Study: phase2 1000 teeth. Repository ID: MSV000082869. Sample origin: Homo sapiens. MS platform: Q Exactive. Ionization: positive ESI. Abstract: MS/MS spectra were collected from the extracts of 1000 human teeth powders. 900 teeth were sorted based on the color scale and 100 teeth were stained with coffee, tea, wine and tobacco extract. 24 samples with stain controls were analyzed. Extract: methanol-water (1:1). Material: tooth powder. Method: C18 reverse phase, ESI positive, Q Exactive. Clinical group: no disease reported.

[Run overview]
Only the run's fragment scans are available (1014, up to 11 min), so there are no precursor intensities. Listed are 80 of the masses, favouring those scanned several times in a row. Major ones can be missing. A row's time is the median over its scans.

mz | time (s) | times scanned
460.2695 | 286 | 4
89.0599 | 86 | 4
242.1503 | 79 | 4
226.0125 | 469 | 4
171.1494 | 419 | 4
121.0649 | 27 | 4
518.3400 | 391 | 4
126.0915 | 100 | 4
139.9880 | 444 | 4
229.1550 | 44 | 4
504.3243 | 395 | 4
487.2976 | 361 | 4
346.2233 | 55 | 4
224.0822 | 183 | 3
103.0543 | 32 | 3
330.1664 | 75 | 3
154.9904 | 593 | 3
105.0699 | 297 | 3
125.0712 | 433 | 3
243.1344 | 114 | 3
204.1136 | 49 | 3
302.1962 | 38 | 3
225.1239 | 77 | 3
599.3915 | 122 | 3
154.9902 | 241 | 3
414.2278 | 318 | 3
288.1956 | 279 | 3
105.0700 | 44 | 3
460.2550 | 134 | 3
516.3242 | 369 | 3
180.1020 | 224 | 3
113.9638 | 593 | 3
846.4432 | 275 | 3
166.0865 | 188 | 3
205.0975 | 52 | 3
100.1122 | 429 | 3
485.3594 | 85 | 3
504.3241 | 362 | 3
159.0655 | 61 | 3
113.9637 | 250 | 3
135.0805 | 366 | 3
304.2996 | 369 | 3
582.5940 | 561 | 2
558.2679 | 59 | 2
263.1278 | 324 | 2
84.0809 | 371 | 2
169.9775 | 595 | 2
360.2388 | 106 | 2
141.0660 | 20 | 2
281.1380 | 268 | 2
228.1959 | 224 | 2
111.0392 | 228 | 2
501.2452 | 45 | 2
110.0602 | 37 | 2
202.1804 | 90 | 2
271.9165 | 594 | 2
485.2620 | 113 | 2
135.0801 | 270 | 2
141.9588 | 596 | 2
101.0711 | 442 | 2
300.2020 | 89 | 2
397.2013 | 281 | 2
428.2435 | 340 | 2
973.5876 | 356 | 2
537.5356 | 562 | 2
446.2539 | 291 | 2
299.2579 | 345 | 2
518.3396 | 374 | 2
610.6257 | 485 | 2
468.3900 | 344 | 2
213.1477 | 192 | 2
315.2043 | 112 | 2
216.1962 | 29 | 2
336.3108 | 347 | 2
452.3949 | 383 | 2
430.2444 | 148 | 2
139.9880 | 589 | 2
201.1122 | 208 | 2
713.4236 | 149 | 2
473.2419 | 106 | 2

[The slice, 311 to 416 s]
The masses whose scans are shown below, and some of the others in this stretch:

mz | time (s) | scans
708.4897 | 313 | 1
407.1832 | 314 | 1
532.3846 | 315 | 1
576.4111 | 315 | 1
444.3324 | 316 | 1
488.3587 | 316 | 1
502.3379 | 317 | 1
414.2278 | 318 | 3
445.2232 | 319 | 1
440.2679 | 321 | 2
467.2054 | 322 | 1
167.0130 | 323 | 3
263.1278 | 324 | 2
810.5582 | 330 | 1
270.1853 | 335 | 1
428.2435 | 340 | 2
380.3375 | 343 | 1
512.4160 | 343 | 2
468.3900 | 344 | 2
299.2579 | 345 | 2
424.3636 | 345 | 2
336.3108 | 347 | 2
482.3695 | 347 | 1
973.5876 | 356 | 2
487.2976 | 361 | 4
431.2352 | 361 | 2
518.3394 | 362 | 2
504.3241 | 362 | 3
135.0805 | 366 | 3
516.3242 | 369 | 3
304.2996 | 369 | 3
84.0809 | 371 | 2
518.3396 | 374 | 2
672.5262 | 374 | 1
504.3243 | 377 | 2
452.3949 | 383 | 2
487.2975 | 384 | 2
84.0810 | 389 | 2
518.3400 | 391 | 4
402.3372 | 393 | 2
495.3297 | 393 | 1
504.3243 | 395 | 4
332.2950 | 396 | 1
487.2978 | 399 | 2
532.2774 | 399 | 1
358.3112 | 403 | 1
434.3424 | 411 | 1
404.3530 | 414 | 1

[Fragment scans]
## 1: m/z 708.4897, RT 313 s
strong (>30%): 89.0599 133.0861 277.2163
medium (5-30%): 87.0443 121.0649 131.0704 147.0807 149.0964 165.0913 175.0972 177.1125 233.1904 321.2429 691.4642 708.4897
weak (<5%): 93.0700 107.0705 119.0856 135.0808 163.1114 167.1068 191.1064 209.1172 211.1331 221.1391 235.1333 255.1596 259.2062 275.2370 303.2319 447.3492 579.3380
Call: [M+NH4]+ of C36H66O12; best candidate, uncertain: Octoxynol-11, CC(C)(C)CC(C)(C)c1ccc(OCCOCCOCCOCCOCCOCCOCCOCCOCCOCCOCCO)cc1. (p = 0.58).
Chance of each structure for C36H66O12 [M+NH4]+: 0.58 Octoxynol-11, CC(C)(C)CC(C)(C)c1ccc(OCCOCCOCCOCCOCCOCCOCCOCCOCCOCCOCCO)cc1 | 0.08 CCCCCCCCc1ccc(OCCOCCOCCOCCOCCOCCOCCOCCOCCOCCOCCO)cc1 | 0.34 none of these
Fragment ions: 87.0443 C4H7O2+ | 89.0599 C4H9O2+ | 121.0649 C8H9O+ | 131.0704 C6H11O3+ | 133.0861 C6H13O3+ | 147.0807 C10H11O+ | 149.0964 C10H13O+ | 165.0913 C10H13O2+ | 175.0972 C8H15O4+ | 177.1125 C8H17O4+ | 191.1064 C12H15O2+ | 233.1904 C16H25O+ | 277.2163 C18H29O2+ | 321.2429 C20H33O3+ | 691.4642 C36H67O12+ loss of NH3 | 708.4897 precursor

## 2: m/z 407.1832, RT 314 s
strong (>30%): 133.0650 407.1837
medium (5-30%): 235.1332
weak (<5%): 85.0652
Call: Best ion formula, uncertain: C23H28NaO5+. (p = 0.76).
Fragment ions: 133.0650 C9H9O+ | 235.1332 C14H19O3+ | 407.1837 precursor

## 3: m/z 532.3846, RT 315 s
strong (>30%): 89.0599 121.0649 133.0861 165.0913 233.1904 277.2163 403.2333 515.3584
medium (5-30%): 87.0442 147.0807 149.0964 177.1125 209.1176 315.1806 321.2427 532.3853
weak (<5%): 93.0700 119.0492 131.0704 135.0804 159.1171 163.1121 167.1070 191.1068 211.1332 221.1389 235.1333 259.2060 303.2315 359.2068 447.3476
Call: Likely CC(C)(C)CC(C)(C)c1ccc(OCCOCCOCCOCCOCCOCCOCCO)cc1 (C28H50O8, [M+NH4]+). (p = 0.74). Likely class: Benzene and substituted derivatives.
Chance of each structure for C28H50O8 [M+NH4]+: 0.74 CC(C)(C)CC(C)(C)c1ccc(OCCOCCOCCOCCOCCOCCOCCO)cc1 | 0.26 none of these
Fragment ions: 87.0442 C4H7O2+ | 93.0700 C7H9+ | 121.0649 C8H9O+ | 147.0807 C10H11O+ | 149.0964 C10H13O+ | 165.0913 C10H13O2+ | 191.1068 C12H15O2+ | 209.1176 C12H17O3+ | 233.1904 C16H25O+ (*CCOc1ccc(C(C)(C)CC(C)(C)C)cc1) | 277.2163 C18H29O2+ (*CCOCCOc1ccc(C(C)(C)CC(C)(C)C)cc1) | 315.1806 C16H27O6+ | 403.2333 C20H35O8+ (*c1ccc(OCCOCCOCCOCCOCCOCCOCCO)cc1) | 515.3584 C28H51O8+ loss of NH3 | 532.3853 precursor

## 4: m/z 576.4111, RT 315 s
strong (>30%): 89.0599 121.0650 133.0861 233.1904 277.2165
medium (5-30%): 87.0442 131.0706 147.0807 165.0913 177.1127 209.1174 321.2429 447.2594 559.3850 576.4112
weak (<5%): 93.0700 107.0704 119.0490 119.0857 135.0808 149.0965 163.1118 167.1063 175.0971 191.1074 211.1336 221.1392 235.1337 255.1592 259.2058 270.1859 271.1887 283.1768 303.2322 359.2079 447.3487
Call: [M+NH4]+ of C30H54O9; best candidate, uncertain: Anapoe-X-114, CC(C)(C)CC(C)(C)c1ccc(OCCOCCOCCOCCOCCOCCOCCOCCO)cc1. (p = 0.53).
Chance of each structure for C30H54O9 [M+NH4]+: 0.53 Anapoe-X-114, CC(C)(C)CC(C)(C)c1ccc(OCCOCCOCCOCCOCCOCCOCCOCCO)cc1 | 0.11 CCCCCCCCc1ccc(OCCOCCOCCOCCOCCOCCOCCOCCO)cc1 | 0.36 none of these
Fragment ions: 87.0442 C4H7O2+ | 89.0599 C4H9O2+ | 121.0650 C8H9O+ | 131.0706 C6H11O3+ | 133.0861 C6H13O3+ | 147.0807 C10H11O+ | 149.0965 C10H13O+ | 165.0913 C10H13O2+ | 177.1127 C8H17O4+ | 209.1174 C12H17O3+ | 233.1904 C16H25O+ | 259.2058 C18H27O+ | 277.2165 C18H29O2+ | 447.2594 C22H39O9+ | 559.3850 C30H55O9+ loss of NH3 | 576.4112 precursor

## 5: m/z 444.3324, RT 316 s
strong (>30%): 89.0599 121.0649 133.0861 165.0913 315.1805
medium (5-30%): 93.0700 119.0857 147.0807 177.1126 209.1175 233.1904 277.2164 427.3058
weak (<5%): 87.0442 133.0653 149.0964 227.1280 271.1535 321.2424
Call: Likely CC(C)(C)CC(C)(C)c1ccc(OCCOCCOCCOCCOCCO)cc1 (C24H42O6, [M+NH4]+). (p = 0.76). Likely class: Benzene and substituted derivatives.
Chance of each structure for C24H42O6 [M+NH4]+: 0.76 CC(C)(C)CC(C)(C)c1ccc(OCCOCCOCCOCCOCCO)cc1 | 0.24 none of these
Fragment ions: 93.0700 C7H9+ | 119.0857 C9H11+ | 121.0649 C8H9O+ | 147.0807 C10H11O+ | 165.0913 C10H13O2+ | 209.1175 C12H17O3+ | 227.1280 C12H19O4+ | 233.1904 C16H25O+ (*CCOc1ccc(C(C)(C)CC(C)(C)C)cc1) | 315.1805 C16H27O6+ (*c1ccc(OCCOCCOCCOCCOCCO)cc1) | 427.3058 C24H43O6+ loss of NH3

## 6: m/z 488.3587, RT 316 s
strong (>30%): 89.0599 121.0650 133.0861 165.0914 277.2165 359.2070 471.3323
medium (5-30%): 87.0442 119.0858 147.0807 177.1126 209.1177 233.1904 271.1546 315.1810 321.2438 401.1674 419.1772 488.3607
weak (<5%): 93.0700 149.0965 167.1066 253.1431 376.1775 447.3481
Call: Likely CC(C)(C)CC(C)(C)c1ccc(OCCOCCOCCOCCOCCOCCO)cc1 (C26H46O7, [M+NH4]+). (p = 0.77). Likely class: Benzene and substituted derivatives.
Chance of each structure for C26H46O7 [M+NH4]+: 0.77 CC(C)(C)CC(C)(C)c1ccc(OCCOCCOCCOCCOCCOCCO)cc1 | 0.23 none of these
Fragment ions: 87.0442 C4H7O2+ | 93.0700 C7H9+ | 119.0858 C9H11+ | 121.0650 C8H9O+ | 147.0807 C10H11O+ | 149.0965 C10H13O+ | 165.0914 C10H13O2+ | 209.1177 C12H17O3+ | 233.1904 C16H25O+ (*CCOc1ccc(C(C)(C)CC(C)(C)C)cc1) | 271.1546 C14H23O5+ | 315.1810 C16H27O6+ | 359.2070 C18H31O7+ (*c1ccc(OCCOCCOCCOCCOCCOCCO)cc1) | 471.3323 C26H47O7+ loss of NH3 | 488.3607 precursor

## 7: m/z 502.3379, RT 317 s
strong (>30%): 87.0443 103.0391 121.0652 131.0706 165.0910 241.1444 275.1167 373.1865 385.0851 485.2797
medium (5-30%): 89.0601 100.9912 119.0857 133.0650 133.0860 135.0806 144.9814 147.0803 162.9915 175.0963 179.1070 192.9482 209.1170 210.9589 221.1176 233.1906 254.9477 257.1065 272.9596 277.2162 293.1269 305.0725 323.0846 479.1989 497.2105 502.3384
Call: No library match. Tentative formulas, best first: C26H48NO8+ 0.34. Small ions: 135.0806 C9H11O+, 131.0706 C6H11O3+, 121.0652 C8H9O+, 119.0857 C9H11+, 103.0391 C4H7O3+, 89.0601 C4H9O2+, 87.0443 C4H7O2+. Commonly read as 89.0601 (polyethylene glycol unit), though other structures fit.

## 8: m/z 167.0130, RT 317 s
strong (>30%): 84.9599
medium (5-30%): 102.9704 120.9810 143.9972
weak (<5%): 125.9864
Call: Likely inorganic or metal-containing ion. (p = 0.80)

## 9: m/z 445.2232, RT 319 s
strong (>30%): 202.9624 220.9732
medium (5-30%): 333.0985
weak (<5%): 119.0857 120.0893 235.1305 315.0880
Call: Likely Docusate, CCCCC(CC)COC(=O)CC(C(=O)OCC(CC)CCCC)S(=O)(=O)O (C20H38O7S, [M+Na]+). (p = 0.90). Likely class: Fatty Acyls.
Chance of each structure for C20H38O7S [M+Na]+: 0.90 Docusate, CCCCC(CC)COC(=O)CC(C(=O)OCC(CC)CCCC)S(=O)(=O)O | 0.10 none of these
Fragment ions: 119.0857 C9H11+ | 202.9624 C4H4NaO6S+ | 220.9732 C4H6NaO7S+ | 235.1305 C12H20NaO3+ | 315.0880 C12H20NaO6S+ | 333.0985 C12H22NaO7S+

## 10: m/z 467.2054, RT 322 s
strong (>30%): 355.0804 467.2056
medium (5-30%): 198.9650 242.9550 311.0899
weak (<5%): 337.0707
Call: Appears at about the same time as scan 9, and the two masses fit one molecule, C20H38O7S, as [M+Na]+ there and [M+2Na-H]+ here. From this scan alone: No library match. Tentative formulas, best first: C20H36O10P+ 0.21.

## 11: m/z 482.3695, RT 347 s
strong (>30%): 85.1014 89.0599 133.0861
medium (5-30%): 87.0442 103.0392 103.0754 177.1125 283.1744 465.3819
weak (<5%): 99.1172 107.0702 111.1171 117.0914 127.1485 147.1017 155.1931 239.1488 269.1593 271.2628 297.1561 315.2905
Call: C24H52NO8+; most likely C24H48O8 as [M+NH4]+. No structure assigned. (p = 0.82).
Chance of each structure for C24H48O8 [M+NH4]+: 0.24 3,6,9,12,15,18-Hexaoxatriacontanoic acid, CCCCCCCCCCCCOCCOCCOCCOCCOCCOCC(=O)O | 0.76 none of these
Fragment ions: 85.1014 C6H13+ | 87.0442 C4H7O2+ | 89.0599 C4H9O2+ | 103.0392 C4H7O3+ | 103.0754 C5H11O2+ | 133.0861 C6H13O3+ | 177.1125 C8H17O4+ | 283.1744 C12H27O7+

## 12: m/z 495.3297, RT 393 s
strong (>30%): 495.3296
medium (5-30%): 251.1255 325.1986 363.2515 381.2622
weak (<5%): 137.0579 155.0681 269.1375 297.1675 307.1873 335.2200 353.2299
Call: C26H48NaO7+; most likely C26H48O7 as [M+Na]+. No structure assigned. Another ion of the same compound would help confirm this. (p = 0.76).
Fragment ions: 155.0681 C6H12NaO3+ | 251.1255 C12H20NaO4+ | 297.1675 C14H26NaO5+ | 307.1873 C16H28NaO4+ | 325.1986 C16H30NaO5+ | 335.2200 C18H32NaO4+ | 353.2299 C18H34NaO5+ | 363.2515 C20H36NaO4+ | 495.3296 precursor

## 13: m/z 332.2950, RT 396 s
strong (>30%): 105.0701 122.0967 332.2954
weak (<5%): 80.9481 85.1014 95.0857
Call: C22H38NO+; most likely C22H37NO as [M+H]+. No structure assigned. (p = 0.99). Likely class: Fatty Acyls.
Fragment ions: 105.0701 C8H9+ | 122.0967 C8H12N+ | 332.2954 precursor

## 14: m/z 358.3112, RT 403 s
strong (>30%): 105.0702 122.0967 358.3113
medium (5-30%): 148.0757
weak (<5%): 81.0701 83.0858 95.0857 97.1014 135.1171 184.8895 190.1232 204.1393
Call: C24H40NO+; most likely C24H39NO as [M+H]+. No structure assigned. (p = 0.97).
Fragment ions: 105.0702 C8H9+ | 122.0967 C8H12N+ | 148.0757 C9H10NO+ | 358.3113 precursor

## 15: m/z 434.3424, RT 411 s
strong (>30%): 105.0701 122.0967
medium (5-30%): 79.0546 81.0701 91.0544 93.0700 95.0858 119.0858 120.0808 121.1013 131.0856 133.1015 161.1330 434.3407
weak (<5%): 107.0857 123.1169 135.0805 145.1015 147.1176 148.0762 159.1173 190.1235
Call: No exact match. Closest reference: FA 18:4 amide of phenethylamine ([M+H]+ 380.2948), shifted by +54.0470 (+C4H6). Ion C30H44NO+, neutral C30H43NO. The link is tentative.
Fragment ions: 79.0546 C6H7+ | 81.0701 C6H9+ | 91.0544 C7H7+ | 93.0700 C7H9+ | 95.0858 C7H11+ | 105.0701 C8H9+ | 107.0857 C8H11+ | 119.0858 C9H11+ | 120.0808 C8H10N+ | 121.1013 C9H13+ | 122.0967 C8H12N+ | 131.0856 C10H11+ | 133.1015 C10H13+ | 145.1015 C11H13+ | 147.1176 C11H15+ | 148.0762 C9H10NO+ | 159.1173 C12H15+ | 161.1330 C12H17+ | 190.1235 C12H16NO+ | 434.3407 precursor

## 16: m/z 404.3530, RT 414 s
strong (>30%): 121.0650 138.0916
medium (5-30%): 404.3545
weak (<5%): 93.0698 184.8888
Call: C26H46NO2+; most likely C26H45NO2 as [M+H]+. No structure assigned. (p = 1.00). Likely class: Phenols.
Fragment ions: 121.0650 C8H9O+ | 138.0916 C8H12NO+ | 404.3545 precursor

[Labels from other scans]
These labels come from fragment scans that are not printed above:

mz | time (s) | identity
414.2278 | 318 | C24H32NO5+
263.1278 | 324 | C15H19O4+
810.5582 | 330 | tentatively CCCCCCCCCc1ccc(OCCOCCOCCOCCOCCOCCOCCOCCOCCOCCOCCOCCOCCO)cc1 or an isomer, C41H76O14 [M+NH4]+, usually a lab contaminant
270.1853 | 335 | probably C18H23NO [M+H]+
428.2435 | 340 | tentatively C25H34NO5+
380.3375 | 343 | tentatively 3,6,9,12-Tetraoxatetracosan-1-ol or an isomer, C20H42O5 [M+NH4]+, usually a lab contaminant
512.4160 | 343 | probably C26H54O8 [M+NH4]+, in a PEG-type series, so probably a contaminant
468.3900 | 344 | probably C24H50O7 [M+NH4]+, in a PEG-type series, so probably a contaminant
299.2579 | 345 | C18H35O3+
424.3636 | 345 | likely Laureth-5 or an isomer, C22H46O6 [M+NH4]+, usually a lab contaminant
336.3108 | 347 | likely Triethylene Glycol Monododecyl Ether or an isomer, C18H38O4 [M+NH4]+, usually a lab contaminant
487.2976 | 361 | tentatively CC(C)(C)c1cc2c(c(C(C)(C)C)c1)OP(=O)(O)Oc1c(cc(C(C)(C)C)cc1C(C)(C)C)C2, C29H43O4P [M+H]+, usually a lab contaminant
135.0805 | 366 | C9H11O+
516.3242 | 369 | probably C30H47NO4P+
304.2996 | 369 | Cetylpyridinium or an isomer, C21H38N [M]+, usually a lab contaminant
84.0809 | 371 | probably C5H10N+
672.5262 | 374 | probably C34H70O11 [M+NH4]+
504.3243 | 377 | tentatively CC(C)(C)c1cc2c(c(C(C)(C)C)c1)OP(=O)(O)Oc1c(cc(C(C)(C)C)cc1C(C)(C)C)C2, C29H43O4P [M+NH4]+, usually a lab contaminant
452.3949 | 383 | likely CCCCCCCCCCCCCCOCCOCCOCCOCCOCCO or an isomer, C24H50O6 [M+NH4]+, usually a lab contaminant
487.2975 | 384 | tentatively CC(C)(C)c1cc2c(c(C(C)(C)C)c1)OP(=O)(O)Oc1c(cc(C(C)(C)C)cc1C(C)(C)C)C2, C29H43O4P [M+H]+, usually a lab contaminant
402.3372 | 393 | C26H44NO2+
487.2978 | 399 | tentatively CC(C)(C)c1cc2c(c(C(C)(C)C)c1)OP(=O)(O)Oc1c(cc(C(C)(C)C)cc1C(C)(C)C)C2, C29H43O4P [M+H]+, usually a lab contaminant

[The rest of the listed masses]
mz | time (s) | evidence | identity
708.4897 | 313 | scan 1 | tentatively Octoxynol-11, C36H66O12 [M+NH4]+, usually a lab contaminant
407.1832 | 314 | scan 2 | tentatively C23H28NaO5+
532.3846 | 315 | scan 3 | likely CC(C)(C)CC(C)(C)c1ccc(OCCOCCOCCOCCOCCOCCOCCO)cc1, C28H50O8 [M+NH4]+, usually a lab contaminant
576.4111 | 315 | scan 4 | tentatively Anapoe-X-114, C30H54O9 [M+NH4]+, usually a lab contaminant
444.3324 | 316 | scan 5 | likely CC(C)(C)CC(C)(C)c1ccc(OCCOCCOCCOCCOCCO)cc1, C24H42O6 [M+NH4]+, usually a lab contaminant
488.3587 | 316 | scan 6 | likely CC(C)(C)CC(C)(C)c1ccc(OCCOCCOCCOCCOCCOCCO)cc1, C26H46O7 [M+NH4]+, usually a lab contaminant
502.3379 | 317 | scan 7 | no label
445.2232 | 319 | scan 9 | likely Docusate, C20H38O7S [M+Na]+, usually a lab contaminant
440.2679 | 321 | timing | probably [M+NH4]+ of the molecule that gives 445.2232 (likely Docusate), usually a lab contaminant
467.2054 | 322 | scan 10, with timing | probably [M+2Na-H]+ of the molecule that gives 445.2232 (likely Docusate), usually a lab contaminant
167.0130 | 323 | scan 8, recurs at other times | probably an inorganic or metal-containing ion (perhaps background, or a peak's tail)
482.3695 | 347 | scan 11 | probably C24H48O8 [M+NH4]+
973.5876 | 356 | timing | probably [2M+H]+ of the molecule that gives 487.2976 (C29H43O4P), usually a lab contaminant
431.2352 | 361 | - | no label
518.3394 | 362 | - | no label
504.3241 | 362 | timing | probably [M+NH4]+ of the molecule that gives 487.2976 (C29H43O4P), usually a lab contaminant
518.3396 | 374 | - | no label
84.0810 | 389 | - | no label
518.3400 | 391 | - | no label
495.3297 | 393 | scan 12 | probably C26H48O7 [M+Na]+
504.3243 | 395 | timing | probably [M+NH4]+ of the molecule that gives 487.2978 (C29H43O4P), usually a lab contaminant
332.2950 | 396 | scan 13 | probably C22H37NO [M+H]+
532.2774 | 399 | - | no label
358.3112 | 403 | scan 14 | probably C24H39NO [M+H]+
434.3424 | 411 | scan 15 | probably C30H43NO [M+H]+
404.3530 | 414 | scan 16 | probably C26H45NO2 [M+H]+

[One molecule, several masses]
- At 319 s, 3 masses probably come from one molecule, likely Docusate (C20H38O7S), usually a lab contaminant: 445.2232 [M+Na]+, 440.2679 [M+NH4]+ and 467.2054 [M+2Na-H]+.
- At 361 s, 3 masses probably come from one molecule, tentatively CC(C)(C)c1cc2c(c(C(C)(C)C)c1)OP(=O)(O)Oc1c(cc(C(C)(C)C)cc1C(C)(C)C)C2 (C29H43O4P), usually a lab contaminant: 487.2976 [M+H]+, 504.3241 [M+NH4]+ and 973.5876 [2M+H]+.
- At 399 s, 2 masses probably come from one molecule, tentatively CC(C)(C)c1cc2c(c(C(C)(C)C)c1)OP(=O)(O)Oc1c(cc(C(C)(C)C)cc1C(C)(C)C)C2 (C29H43O4P), usually a lab contaminant: 487.2978 [M+H]+ and 504.3243 [M+NH4]+.